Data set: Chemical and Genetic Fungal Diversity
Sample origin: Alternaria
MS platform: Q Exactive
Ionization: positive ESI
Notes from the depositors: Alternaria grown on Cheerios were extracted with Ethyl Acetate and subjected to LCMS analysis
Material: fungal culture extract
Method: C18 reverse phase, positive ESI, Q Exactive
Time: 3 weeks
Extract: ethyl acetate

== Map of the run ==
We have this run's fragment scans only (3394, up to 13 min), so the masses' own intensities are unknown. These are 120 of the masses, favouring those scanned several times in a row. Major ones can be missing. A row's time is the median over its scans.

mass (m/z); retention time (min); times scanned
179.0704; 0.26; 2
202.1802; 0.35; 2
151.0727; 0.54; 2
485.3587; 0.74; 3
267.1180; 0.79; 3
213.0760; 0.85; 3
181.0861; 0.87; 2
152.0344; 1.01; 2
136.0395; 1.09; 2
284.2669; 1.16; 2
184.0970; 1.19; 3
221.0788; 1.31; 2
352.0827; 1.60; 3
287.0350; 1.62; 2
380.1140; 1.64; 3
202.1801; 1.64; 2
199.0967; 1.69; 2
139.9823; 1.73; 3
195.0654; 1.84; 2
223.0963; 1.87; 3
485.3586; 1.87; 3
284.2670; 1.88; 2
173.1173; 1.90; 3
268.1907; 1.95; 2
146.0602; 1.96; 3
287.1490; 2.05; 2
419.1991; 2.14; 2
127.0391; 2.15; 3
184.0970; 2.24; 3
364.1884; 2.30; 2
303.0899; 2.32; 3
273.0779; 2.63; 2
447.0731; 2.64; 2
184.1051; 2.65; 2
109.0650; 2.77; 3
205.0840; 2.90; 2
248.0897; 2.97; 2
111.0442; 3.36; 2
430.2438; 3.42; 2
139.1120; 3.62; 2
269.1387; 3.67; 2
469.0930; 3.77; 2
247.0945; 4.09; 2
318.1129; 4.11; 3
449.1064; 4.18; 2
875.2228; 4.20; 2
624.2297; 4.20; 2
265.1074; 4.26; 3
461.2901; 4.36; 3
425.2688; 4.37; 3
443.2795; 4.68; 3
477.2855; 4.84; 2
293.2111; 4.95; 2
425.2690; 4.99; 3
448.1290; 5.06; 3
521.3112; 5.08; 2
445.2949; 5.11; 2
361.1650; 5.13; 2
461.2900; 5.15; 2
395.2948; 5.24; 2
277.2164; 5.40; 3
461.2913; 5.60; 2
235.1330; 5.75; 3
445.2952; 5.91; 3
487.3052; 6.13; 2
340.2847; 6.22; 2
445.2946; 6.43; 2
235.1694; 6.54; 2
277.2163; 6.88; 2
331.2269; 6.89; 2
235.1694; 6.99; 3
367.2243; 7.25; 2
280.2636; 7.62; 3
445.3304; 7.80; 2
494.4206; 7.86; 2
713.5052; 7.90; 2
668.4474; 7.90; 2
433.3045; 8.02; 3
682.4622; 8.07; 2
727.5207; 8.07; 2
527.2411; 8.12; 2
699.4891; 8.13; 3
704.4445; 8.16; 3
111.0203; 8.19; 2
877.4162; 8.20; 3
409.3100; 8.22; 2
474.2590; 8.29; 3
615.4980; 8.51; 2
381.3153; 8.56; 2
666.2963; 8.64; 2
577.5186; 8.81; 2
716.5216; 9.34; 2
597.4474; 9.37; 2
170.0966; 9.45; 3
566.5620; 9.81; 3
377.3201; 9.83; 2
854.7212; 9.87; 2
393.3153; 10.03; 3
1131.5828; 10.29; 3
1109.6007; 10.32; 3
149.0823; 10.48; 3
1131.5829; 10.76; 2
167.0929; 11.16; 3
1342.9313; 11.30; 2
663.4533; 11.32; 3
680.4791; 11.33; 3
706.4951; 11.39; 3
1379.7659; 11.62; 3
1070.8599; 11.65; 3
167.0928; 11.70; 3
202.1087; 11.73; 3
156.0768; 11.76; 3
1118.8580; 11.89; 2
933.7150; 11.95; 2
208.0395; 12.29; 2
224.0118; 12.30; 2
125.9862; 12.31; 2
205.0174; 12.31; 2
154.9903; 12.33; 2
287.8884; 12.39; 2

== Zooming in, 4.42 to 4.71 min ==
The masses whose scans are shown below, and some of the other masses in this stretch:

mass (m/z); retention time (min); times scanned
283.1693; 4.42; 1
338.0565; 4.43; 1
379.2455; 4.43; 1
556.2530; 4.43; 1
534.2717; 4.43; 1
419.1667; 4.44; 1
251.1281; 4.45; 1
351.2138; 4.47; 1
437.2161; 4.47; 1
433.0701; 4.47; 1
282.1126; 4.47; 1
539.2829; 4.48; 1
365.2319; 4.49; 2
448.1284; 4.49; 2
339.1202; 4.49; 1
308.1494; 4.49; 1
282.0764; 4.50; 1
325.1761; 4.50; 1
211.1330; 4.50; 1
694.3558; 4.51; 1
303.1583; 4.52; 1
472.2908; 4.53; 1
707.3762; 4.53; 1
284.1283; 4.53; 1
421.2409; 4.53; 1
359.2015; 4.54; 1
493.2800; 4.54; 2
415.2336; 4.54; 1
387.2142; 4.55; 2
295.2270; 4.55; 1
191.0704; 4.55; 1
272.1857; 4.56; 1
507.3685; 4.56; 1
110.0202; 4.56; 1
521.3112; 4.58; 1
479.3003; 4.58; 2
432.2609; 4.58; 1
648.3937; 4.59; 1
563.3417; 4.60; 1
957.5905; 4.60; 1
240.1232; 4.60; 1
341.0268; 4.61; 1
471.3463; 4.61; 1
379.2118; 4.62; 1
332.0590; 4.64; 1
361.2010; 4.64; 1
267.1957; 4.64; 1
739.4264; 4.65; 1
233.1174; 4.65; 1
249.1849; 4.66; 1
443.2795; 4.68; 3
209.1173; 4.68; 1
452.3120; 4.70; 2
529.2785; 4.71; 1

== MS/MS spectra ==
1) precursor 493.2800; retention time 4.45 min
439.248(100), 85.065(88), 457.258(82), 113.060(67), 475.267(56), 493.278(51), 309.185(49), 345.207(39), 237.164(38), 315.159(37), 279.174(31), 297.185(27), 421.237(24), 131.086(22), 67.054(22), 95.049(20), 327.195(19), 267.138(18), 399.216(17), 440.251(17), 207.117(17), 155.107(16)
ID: Ion C27H41O8+, likely [M+H]+ of C27H40O8; structure open. Confidence 0.84.
Fragment ions: 67.054: C5H7+; 85.065: C5H9O+; 95.049: C6H7O+; 113.060: C6H9O2+; 131.086: C10H11+; 155.107: C9H15O2+; 207.117: C16H15+; 237.164: C18H21+; 267.138: C18H19O2+; 297.185: C20H25O2+ loss of C7H16O6; 315.159: C19H23O4+ loss of C8H18O4; 327.195: C21H27O3+ loss of C6H14O5; 345.207: C21H29O4+ loss of C6H12O4; 399.216: C24H31O5+; 421.237: C27H33O4+; 439.248: C27H35O5+ loss of 3 H2O; 457.258: C27H37O6+ loss of 2 H2O; 493.278: C27H41O8+ (precursor)

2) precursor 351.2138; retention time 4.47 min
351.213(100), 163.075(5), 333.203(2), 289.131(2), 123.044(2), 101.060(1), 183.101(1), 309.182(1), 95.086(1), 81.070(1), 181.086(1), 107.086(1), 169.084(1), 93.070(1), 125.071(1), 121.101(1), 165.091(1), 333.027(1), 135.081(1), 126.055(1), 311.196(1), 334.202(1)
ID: Mass differences fit H2O to 333.203. Small ions: 135.081 C9H11O+, 126.055 C6H8NO2+, 125.071 C6H9N2O+, 123.044 C7H7O2+, 121.101 C9H13+, 107.086 C8H11+, 101.060 C5H9O2+, 95.086 C7H11+, 93.070 C7H9+, 81.070 C6H9+.

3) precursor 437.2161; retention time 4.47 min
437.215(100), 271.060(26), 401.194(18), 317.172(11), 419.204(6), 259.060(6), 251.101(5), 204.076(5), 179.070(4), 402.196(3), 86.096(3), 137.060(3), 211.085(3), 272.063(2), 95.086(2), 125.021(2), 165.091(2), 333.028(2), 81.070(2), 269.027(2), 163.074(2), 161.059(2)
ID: Ion formula probably C22H30N4NaO4+. This scan alone may not settle the call. Confidence 0.71.
Fragment ions: 81.070: C6H9+; 86.096: C5H12N+; 95.086: C7H11+; 125.021: C4H6NaO3+; 137.060: C8H9O2+; 161.059: C10H9O2+; 165.091: C10H13O2+; 179.070: C10H11O3+; 204.076: C10H10N3O2+; 211.085: C11H12N2NaO+; 251.101: C10H16N2NaO4+ loss of C12H14N2; 269.027: C10H6N4NaO4+ loss of C12H24; 317.172: C17H26NaO4+ loss of C5H4N4; 419.204: C22H28N4NaO3+ loss of H2O; 437.215: C22H30N4NaO4+ (precursor)

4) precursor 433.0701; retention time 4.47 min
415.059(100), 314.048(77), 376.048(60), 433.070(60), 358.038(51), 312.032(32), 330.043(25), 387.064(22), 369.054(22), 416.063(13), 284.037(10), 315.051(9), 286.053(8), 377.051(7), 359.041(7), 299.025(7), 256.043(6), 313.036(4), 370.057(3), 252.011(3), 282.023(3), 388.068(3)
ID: Likely iron adduct ion: FeC18H21N2O7+. Confidence 0.57.

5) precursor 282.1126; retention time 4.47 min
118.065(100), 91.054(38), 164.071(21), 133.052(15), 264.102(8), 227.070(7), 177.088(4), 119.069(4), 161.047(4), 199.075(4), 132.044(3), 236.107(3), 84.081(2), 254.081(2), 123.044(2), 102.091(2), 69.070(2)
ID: Composition C17H16NO3+; not identified further. Confidence 0.99.
Fragment ions: 91.054: C7H7+ loss of C10H9NO3; 118.065: C8H8N+ loss of C9H8O3; 133.052: C8H7NO+•; 164.071: C9H10NO2+ loss of C8H6O; 227.070: C14H11O3+ loss of C3H5N; 264.102: C17H14NO2+ loss of H2O

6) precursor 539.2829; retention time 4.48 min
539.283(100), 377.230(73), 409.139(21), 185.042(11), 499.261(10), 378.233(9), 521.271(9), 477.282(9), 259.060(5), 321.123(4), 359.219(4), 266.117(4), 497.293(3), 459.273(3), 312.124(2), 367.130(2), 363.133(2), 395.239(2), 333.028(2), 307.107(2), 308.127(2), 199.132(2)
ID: Ion C26H44NaO10+, likely [M+Na]+ of C26H44O10; structure open. Confidence 0.95.
Chance of each structure for C26H44O10 [M+Na]+: CC(O)(CC(=O)O)CC(=O)OCC1=CC(O)C2(C)CCC(C(C)(C)O)C2CC(O)C(C)(O)C(O)CC1 (in silico), p=0.11; none of these, p=0.89
Fragment ions: 185.042: C6H10NaO5+; 259.060: C14H11O5+; 359.219: C20H32NaO4+ loss of C6H12O6; 377.230: C20H34NaO5+ loss of C6H10O5; 477.282: C25H42NaO7+ loss of CH2O3; 521.271: C26H42NaO9+ loss of H2O; 539.283: C26H44NaO10+ (precursor)

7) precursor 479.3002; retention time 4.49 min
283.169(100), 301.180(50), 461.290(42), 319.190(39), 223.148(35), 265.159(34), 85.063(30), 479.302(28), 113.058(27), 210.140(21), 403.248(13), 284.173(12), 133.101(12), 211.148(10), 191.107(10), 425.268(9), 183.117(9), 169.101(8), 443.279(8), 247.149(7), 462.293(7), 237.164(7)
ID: Ion C27H43O7+, likely [M+H]+ of C27H42O7; structure open. Confidence 0.99. Likely class: Steroids and steroid derivatives.
Fragment ions: 133.101: C10H13+; 169.101: C13H13+; 183.117: C14H15+; 191.107: C12H15O2+; 210.140: C16H18+•; 211.148: C16H19+; 223.148: C17H19+; 237.164: C18H21+; 247.149: C19H19+; 301.180: C19H25O3+ loss of C8H18O4; 319.190: C19H27O4+ loss of C8H16O3; 403.248: C24H35O5+ loss of C3H8O2; 425.268: C27H37O4+ loss of 3 H2O; 443.279: C27H39O5+ loss of 2 H2O; 461.290: C27H41O6+ loss of H2O; 479.302: C27H43O7+ (precursor)

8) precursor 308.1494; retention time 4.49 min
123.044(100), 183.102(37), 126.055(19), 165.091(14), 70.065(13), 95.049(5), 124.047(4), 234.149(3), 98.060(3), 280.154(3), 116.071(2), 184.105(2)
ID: Composition C16H22NO5+; not identified further. Confidence 0.99.
Fragment ions: 70.065: C4H8N+; 95.049: C6H7O+; 123.044: C7H7O2+ loss of C9H15NO3; 126.055: C6H8NO2+ loss of C10H14O3; 165.091: C10H13O2+ loss of C6H9NO3; 183.102: C10H15O3+ loss of C6H7NO2

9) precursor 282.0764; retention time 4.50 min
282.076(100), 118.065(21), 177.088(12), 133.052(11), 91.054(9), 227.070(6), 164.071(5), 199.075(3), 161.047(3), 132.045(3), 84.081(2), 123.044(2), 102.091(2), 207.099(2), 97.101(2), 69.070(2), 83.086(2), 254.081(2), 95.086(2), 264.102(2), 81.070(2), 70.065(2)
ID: Small ions: 123.044 C7H7O2+, 118.065 C8H8N+, 102.091 C5H12NO+, 91.054 C7H7+, 84.081 C5H10N+, 81.070 C6H9+, 70.065 C4H8N+, 69.070 C5H9+. Commonly read as 91.054 (benzyl or tropylium), though other structures fit.

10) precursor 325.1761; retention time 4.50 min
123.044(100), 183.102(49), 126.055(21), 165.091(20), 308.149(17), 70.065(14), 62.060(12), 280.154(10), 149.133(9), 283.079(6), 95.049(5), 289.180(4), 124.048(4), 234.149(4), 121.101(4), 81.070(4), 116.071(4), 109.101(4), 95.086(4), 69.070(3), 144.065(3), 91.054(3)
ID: Composition C16H25N2O5+; not identified further. Another ion of the same compound would help confirm this. Confidence 0.92.
Fragment ions: 62.060: C2H8NO+; 70.065: C4H8N+; 95.049: C6H7O+; 123.044: C7H7O2+; 126.055: C6H8NO2+ loss of C10H17NO3; 149.133: C11H17+ loss of C5H8N2O5; 165.091: C10H13O2+ loss of C6H12N2O3; 183.102: C10H15O3+ loss of C6H10N2O2; 234.149: C14H20NO2+ loss of C2H5NO3; 280.154: C15H22NO4+ loss of CH3NO; 308.149: C16H22NO5+ loss of NH3

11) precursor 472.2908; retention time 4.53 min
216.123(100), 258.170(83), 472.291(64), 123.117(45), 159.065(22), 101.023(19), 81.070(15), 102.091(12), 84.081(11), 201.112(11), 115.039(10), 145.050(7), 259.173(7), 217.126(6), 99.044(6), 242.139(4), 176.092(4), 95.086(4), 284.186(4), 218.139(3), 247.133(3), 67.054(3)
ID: Ion formula probably C24H42NO8+. This scan alone may not settle the call. Confidence 0.78.
Fragment ions: 81.070: C6H9+; 84.081: C5H10N+; 95.086: C7H11+; 99.044: C5H7O2+; 101.023: C4H5O3+; 102.091: C5H12NO+; 115.039: C5H7O3+; 123.117: C9H15+; 145.050: C6H9O4+; 159.065: C7H11O4+; 176.092: C7H14NO4+; 201.112: C10H17O4+; 216.123: C10H18NO4+; 242.139: C12H20NO4+; 258.170: C13H24NO4+; 472.291: C24H42NO8+ (precursor)

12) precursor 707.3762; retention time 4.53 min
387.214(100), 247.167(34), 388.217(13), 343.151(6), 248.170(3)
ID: Tentative formulas, best first: C39H56NaO10+, score 0.57. If right, neutral C39H56O10, [M+Na]+. Under C39H56NaO10+: fragments: 387.214 C21H32NaO5+, 343.151 C18H24NaO5+, 247.167 C14H24NaO2+.

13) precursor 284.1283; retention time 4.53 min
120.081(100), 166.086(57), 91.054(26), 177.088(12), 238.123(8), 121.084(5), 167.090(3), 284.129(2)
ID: [M+H]+ of C17H17NO3; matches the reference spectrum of O=C(Cc1ccccc1)NC(Cc1ccccc1)C(=O)O. Isomers are not excluded.
Fragment ions: 91.054: C7H7+ benzyl/tropylium; 120.081: C8H10N+ phenylalanine immonium; 166.086: C9H12NO2+ from *NC(Cc1ccccc1)C(=O)O; 238.123: C16H16NO+ loss of CH2O2; 284.129: C17H18NO3+ (precursor)

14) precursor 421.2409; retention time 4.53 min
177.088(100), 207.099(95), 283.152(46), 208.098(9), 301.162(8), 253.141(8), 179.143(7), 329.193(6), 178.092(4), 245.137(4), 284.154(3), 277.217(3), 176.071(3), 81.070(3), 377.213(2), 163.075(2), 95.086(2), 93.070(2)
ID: Likely COCOCN(COC)c1nc(N(COC)COC)nc(N(COC)COC)n1 (C16H32N6O7, [M+H]+). Confidence 0.75. Likely class: Organonitrogen compounds.
Chance of each structure for C16H32N6O7 [M+H]+: COCOCN(COC)c1nc(N(COC)COC)nc(N(COC)COC)n1, p=0.75; none of these, p=0.25
Fragment ions: 177.088: C7H9N6+; 179.143: C12H19O+; 207.099: C8H11N6O+; 301.162: C11H21N6O4+ loss of C5H12O3; 329.193: C13H25N6O4+ loss of C3H8O3

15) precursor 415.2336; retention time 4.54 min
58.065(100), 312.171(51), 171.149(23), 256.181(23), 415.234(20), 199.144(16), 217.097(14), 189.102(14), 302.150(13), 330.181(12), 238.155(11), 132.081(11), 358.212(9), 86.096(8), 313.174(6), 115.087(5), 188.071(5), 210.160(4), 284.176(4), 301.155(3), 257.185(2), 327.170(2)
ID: [M+H]+, C22H30N4O4, CC(C)CC1NC(=O)C(C)N(C)C(=O)CNC(=O)C(=Cc2ccccc2)N(C)C1=O, Tentoxin [level 2] Stereochemistry is not determined.
Fragment ions: 58.065: C3H8N+; 86.096: C5H12N+; 115.087: C5H11N2O+; 132.081: C9H10N+; 171.149: C9H19N2O+; 188.071: C11H10NO2+; 189.102: C11H13N2O+; 199.144: C10H19N2O2+; 210.160: C11H20N3O+; 217.097: C12H13N2O2+ loss of C10H18N2O2; 238.155: C12H20N3O2+ loss of C10H11NO2; 256.181: C16H22N3+ loss of C6H9NO4; 284.176: C17H22N3O+ loss of C5H9NO3; 301.155: C17H21N2O3+ loss of C5H10N2O; 302.150: C16H20N3O3+ loss of C6H11NO; 312.171: C18H22N3O2+ loss of C4H9NO2; 327.170: C19H23N2O3+ loss of C3H8N2O; 330.181: C18H24N3O3+ loss of C4H7NO; 358.212: C20H28N3O3+ loss of C2H3NO; 415.234: C22H31N4O4+ (precursor)

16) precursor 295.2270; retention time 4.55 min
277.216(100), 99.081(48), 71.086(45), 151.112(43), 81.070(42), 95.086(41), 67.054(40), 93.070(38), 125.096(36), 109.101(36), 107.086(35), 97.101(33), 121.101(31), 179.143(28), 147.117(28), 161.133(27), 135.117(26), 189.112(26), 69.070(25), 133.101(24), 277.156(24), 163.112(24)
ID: Tentatively the lipid FA 18:3;O (C18H30O3, [M+H]+). Confidence 0.53.
Fragment ions: 67.054: C5H7+; 69.070: C5H9+; 71.086: C5H11+; 81.070: C6H9+; 93.070: C7H9+; 95.086: C7H11+; 97.101: C7H13+ loss of C11H18O3; 99.081: C6H11O+ loss of C12H20O2; 107.086: C8H11+ loss of C10H20O3; 109.101: C8H13+ loss of C10H18O3; 121.101: C9H13+ loss of C9H18O3; 125.096: C8H13O+ loss of C10H18O2; 133.101: C10H13+ loss of C8H18O3; 135.117: C10H15+ loss of C8H16O3; 147.117: C11H15+ loss of C7H16O3; 151.112: C10H15O+ loss of C8H16O2; 161.133: C12H17+ loss of C6H14O3; 163.112: C11H15O+ loss of C7H16O2; 179.143: C12H19O+ loss of C6H12O2; 277.216: C18H29O2+ loss of H2O

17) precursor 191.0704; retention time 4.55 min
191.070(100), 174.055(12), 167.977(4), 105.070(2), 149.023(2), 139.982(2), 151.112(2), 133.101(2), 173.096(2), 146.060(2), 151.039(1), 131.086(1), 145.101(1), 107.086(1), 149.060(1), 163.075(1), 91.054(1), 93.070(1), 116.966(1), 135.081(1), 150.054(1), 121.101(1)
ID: Ion formula probably C11H11O3+. This scan alone may not settle the call.

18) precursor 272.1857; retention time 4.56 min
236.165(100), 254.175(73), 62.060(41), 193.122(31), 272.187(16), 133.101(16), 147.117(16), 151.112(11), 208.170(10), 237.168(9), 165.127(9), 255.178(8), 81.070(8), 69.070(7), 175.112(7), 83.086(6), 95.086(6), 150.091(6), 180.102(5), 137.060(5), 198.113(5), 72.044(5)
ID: Tentatively the lipid NAE 12:2;O2 (C14H25NO4, [M+H]+). Confidence 0.52.
Fragment ions: 62.060: C2H8NO+; 69.070: C5H9+; 72.044: C3H6NO+; 81.070: C6H9+ loss of C8H17NO4; 83.086: C6H11+ loss of C8H15NO4; 95.086: C7H11+ loss of C7H15NO4; 133.101: C10H13+; 137.060: C8H9O2+; 147.117: C11H15+; 151.112: C10H15O+ loss of C4H11NO3; 165.127: C11H17O+ loss of C3H9NO3; 175.112: C12H15O+; 193.122: C12H17O2+; 198.113: C10H16NO3+ loss of C4H10O; 208.170: C13H22NO+ loss of CH2O2 + H2O; 236.165: C14H22NO2+ loss of 2 H2O; 254.175: C14H24NO3+ loss of H2O; 272.187: C14H26NO4+ (precursor)

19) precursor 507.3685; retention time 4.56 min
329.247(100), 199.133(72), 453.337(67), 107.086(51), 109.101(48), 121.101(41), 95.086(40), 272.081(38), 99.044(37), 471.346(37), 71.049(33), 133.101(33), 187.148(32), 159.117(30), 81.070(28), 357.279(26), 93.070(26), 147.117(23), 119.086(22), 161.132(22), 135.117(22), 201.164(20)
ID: Composition C30H51O6+; not identified further. Confidence 0.99.
Fragment ions: 71.049: C4H7O+; 81.070: C6H9+; 93.070: C7H9+; 95.086: C7H11+; 99.044: C5H7O2+; 107.086: C8H11+; 109.101: C8H13+; 119.086: C9H11+; 121.101: C9H13+; 133.101: C10H13+; 135.117: C10H15+; 147.117: C11H15+; 159.117: C12H15+; 161.132: C12H17+; 187.148: C14H19+; 199.133: C11H19O3+; 201.164: C15H21+; 329.247: C22H33O2+ loss of C8H18O4; 357.279: C24H37O2+ loss of C6H14O4; 453.337: C30H45O3+ loss of 3 H2O; 471.346: C30H47O4+ loss of 2 H2O

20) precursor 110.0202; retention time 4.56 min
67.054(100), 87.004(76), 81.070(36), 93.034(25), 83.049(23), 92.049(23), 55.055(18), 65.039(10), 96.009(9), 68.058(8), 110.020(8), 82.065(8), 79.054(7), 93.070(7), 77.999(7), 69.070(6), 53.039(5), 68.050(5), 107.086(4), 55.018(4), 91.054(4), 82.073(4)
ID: Small ions: 65.039 C5H5+.

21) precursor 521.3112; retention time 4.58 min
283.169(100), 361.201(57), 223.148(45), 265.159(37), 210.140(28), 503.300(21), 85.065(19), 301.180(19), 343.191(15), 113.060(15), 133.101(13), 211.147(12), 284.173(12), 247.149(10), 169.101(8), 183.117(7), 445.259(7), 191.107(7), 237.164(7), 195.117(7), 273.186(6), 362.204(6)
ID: Composition C29H45O8+; not identified further. Confidence 0.99.
Fragment ions: 85.065: C5H9O+; 113.060: C6H9O2+; 133.101: C10H13+; 169.101: C13H13+; 183.117: C14H15+; 191.107: C12H15O2+; 195.117: C15H15+; 210.140: C16H18+•; 211.147: C16H19+; 223.148: C17H19+; 237.164: C18H21+; 247.149: C19H19+; 265.159: C19H21O+; 273.186: C18H25O2+; 283.169: C19H23O2+; 301.180: C19H25O3+; 343.191: C21H27O4+ loss of C8H18O4; 361.201: C21H29O5+ loss of C8H16O3; 445.259: C26H37O6+ loss of C3H8O2; 503.300: C29H43O7+ loss of H2O

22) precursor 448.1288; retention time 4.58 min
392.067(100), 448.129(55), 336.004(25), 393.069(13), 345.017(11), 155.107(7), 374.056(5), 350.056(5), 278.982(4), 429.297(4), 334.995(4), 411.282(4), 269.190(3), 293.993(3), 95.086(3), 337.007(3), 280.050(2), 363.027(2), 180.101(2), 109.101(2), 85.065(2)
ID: Likely metal adduct ion. Confidence 0.50.

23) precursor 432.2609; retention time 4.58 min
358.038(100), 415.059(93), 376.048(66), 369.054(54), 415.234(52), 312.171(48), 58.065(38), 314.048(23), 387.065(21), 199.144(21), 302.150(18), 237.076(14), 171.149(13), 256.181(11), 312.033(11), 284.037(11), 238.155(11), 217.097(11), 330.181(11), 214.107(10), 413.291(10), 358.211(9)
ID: Appears at about the same time as scan 15, and the two masses fit one molecule, C22H30N4O4, as [M+H]+ there and [M+NH4]+ here. That would make the ion C22H34N5O4+.

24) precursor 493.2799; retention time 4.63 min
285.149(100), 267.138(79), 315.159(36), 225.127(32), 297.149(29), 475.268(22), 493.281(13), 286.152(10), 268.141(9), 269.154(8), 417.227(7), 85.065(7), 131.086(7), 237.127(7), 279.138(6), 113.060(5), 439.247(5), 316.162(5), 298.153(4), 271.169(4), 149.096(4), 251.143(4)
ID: Ion C27H41O8+, likely [M+H]+ of C27H40O8; structure open. Confidence 0.92.
Fragment ions: 85.065: C5H9O+; 113.060: C6H9O2+; 131.086: C10H11+; 225.127: C16H17O+; 237.127: C17H17O+; 267.138: C18H19O2+; 269.154: C18H21O2+; 285.149: C18H21O3+; 315.159: C19H23O4+ loss of C8H18O4; 417.227: C24H33O6+ loss of C3H8O2; 475.268: C27H39O7+ loss of H2O; 493.281: C27H41O8+ (precursor)

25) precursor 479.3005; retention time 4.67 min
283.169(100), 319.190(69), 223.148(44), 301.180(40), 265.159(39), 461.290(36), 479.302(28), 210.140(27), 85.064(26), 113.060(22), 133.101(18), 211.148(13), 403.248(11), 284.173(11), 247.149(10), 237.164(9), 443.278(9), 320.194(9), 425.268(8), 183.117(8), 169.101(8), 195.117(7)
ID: Ion C27H43O7+, likely [M+H]+ of C27H42O7; structure open. Confidence 0.99.
Fragment ions: 85.064: C5H9O+; 113.060: C6H9O2+; 133.101: C10H13+; 169.101: C13H13+; 183.117: C14H15+; 195.117: C15H15+; 210.140: C16H18+•; 211.148: C16H19+; 223.148: C17H19+; 237.164: C18H21+; 247.149: C19H19+; 301.180: C19H25O3+ loss of C8H18O4; 319.190: C19H27O4+ loss of C8H16O3; 403.248: C24H35O5+ loss of C3H8O2; 425.268: C27H37O4+ loss of 3 H2O; 443.278: C27H39O5+ loss of 2 H2O; 461.290: C27H41O6+ loss of H2O; 479.302: C27H43O7+ (precursor)

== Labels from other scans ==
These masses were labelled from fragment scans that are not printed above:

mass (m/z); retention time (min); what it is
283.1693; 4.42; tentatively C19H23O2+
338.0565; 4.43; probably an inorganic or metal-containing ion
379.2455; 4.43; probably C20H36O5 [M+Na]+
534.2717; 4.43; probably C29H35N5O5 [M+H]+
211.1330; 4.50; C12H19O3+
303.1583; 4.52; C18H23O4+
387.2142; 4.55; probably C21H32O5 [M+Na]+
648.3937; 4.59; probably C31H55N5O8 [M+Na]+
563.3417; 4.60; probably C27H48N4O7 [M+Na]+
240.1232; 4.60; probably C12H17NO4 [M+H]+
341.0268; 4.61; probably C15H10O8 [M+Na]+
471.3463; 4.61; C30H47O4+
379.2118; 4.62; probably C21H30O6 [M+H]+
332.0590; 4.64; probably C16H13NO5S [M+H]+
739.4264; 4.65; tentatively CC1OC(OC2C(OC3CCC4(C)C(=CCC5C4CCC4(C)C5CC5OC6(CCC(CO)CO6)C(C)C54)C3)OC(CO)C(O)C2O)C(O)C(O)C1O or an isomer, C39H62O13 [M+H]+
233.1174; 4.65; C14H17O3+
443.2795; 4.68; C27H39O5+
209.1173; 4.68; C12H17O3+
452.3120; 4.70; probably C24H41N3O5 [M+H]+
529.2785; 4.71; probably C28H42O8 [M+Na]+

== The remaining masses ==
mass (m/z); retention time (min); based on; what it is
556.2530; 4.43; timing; probably [M+Na]+ of the molecule that gives 534.2717 (C29H35N5O5)
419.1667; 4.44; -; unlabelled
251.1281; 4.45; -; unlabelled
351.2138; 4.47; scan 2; unlabelled
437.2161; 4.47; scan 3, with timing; probably [M+Na]+ of the molecule that gives 415.2336 (putatively Tentoxin or an isomer)
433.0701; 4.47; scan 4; probably an iron adduct ion
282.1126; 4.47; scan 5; C17H16NO3+
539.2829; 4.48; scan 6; probably C26H44O10 [M+Na]+
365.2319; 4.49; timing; probably [M+H]+ of the molecule that gives 387.2142 (C21H32O5)
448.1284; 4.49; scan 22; probably a metal adduct ion
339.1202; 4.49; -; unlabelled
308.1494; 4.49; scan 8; C16H22NO5+
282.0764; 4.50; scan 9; unlabelled
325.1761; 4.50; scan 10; probably C16H25N2O5+
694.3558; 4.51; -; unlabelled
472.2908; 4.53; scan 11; tentatively C24H42NO8+
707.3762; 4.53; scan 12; unlabelled
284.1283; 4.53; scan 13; putatively O=C(Cc1ccccc1)NC(Cc1ccccc1)C(=O)O, C17H17NO3 [M+H]+
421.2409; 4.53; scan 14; likely COCOCN(COC)c1nc(N(COC)COC)nc(N(COC)COC)n1, C16H32N6O7 [M+H]+, usually a lab contaminant
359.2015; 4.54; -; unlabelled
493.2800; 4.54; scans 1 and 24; probably C27H40O8 [M+H]+
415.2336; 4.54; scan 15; putatively Tentoxin or an isomer, C22H30N4O4 [M+H]+
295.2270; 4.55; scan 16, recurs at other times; tentatively FA 18:3;O, C18H30O3 [M+H]+ (perhaps background, or a peak's tail)
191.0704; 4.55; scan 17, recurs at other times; tentatively C11H11O3+ (perhaps background, or a peak's tail)
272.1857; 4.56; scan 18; tentatively NAE 12:2;O2, C14H25NO4 [M+H]+
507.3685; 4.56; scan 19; C30H51O6+
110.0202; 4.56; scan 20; unlabelled
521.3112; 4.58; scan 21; C29H45O8+
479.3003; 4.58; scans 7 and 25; probably C27H42O7 [M+H]+
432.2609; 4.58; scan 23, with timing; probably [M+NH4]+ of the molecule that gives 415.2336 (putatively Tentoxin or an isomer)
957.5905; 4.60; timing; probably [2M+H]+ of the molecule that gives 479.3003 (C27H42O7)
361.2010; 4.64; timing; probably [M+H-H2O]+ of the molecule that gives 379.2118 (C21H30O6)
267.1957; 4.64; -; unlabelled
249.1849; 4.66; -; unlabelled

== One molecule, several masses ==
- At 4.43 min, 2 masses probably come from one molecule, C29H35N5O5: 534.2717 [M+H]+ and 556.2530 [M+Na]+.
- At 4.54 min, 3 masses probably come from one molecule, putatively Tentoxin or an isomer (C22H30N4O4): 415.2336 [M+H]+, 437.2161 [M+Na]+ and 432.2609 [M+NH4]+.
- At 4.55 min, 2 masses probably come from one molecule, C21H32O5: 387.2142 [M+Na]+ and 365.2319 [M+H]+.
- At 4.58 min, 2 masses probably come from one molecule, C27H42O7: 479.3003 [M+H]+ and 957.5905 [2M+H]+.
- At 4.62 min, 2 masses probably come from one molecule, C21H30O6: 379.2118 [M+H]+ and 361.2010 [M+H-H2O]+.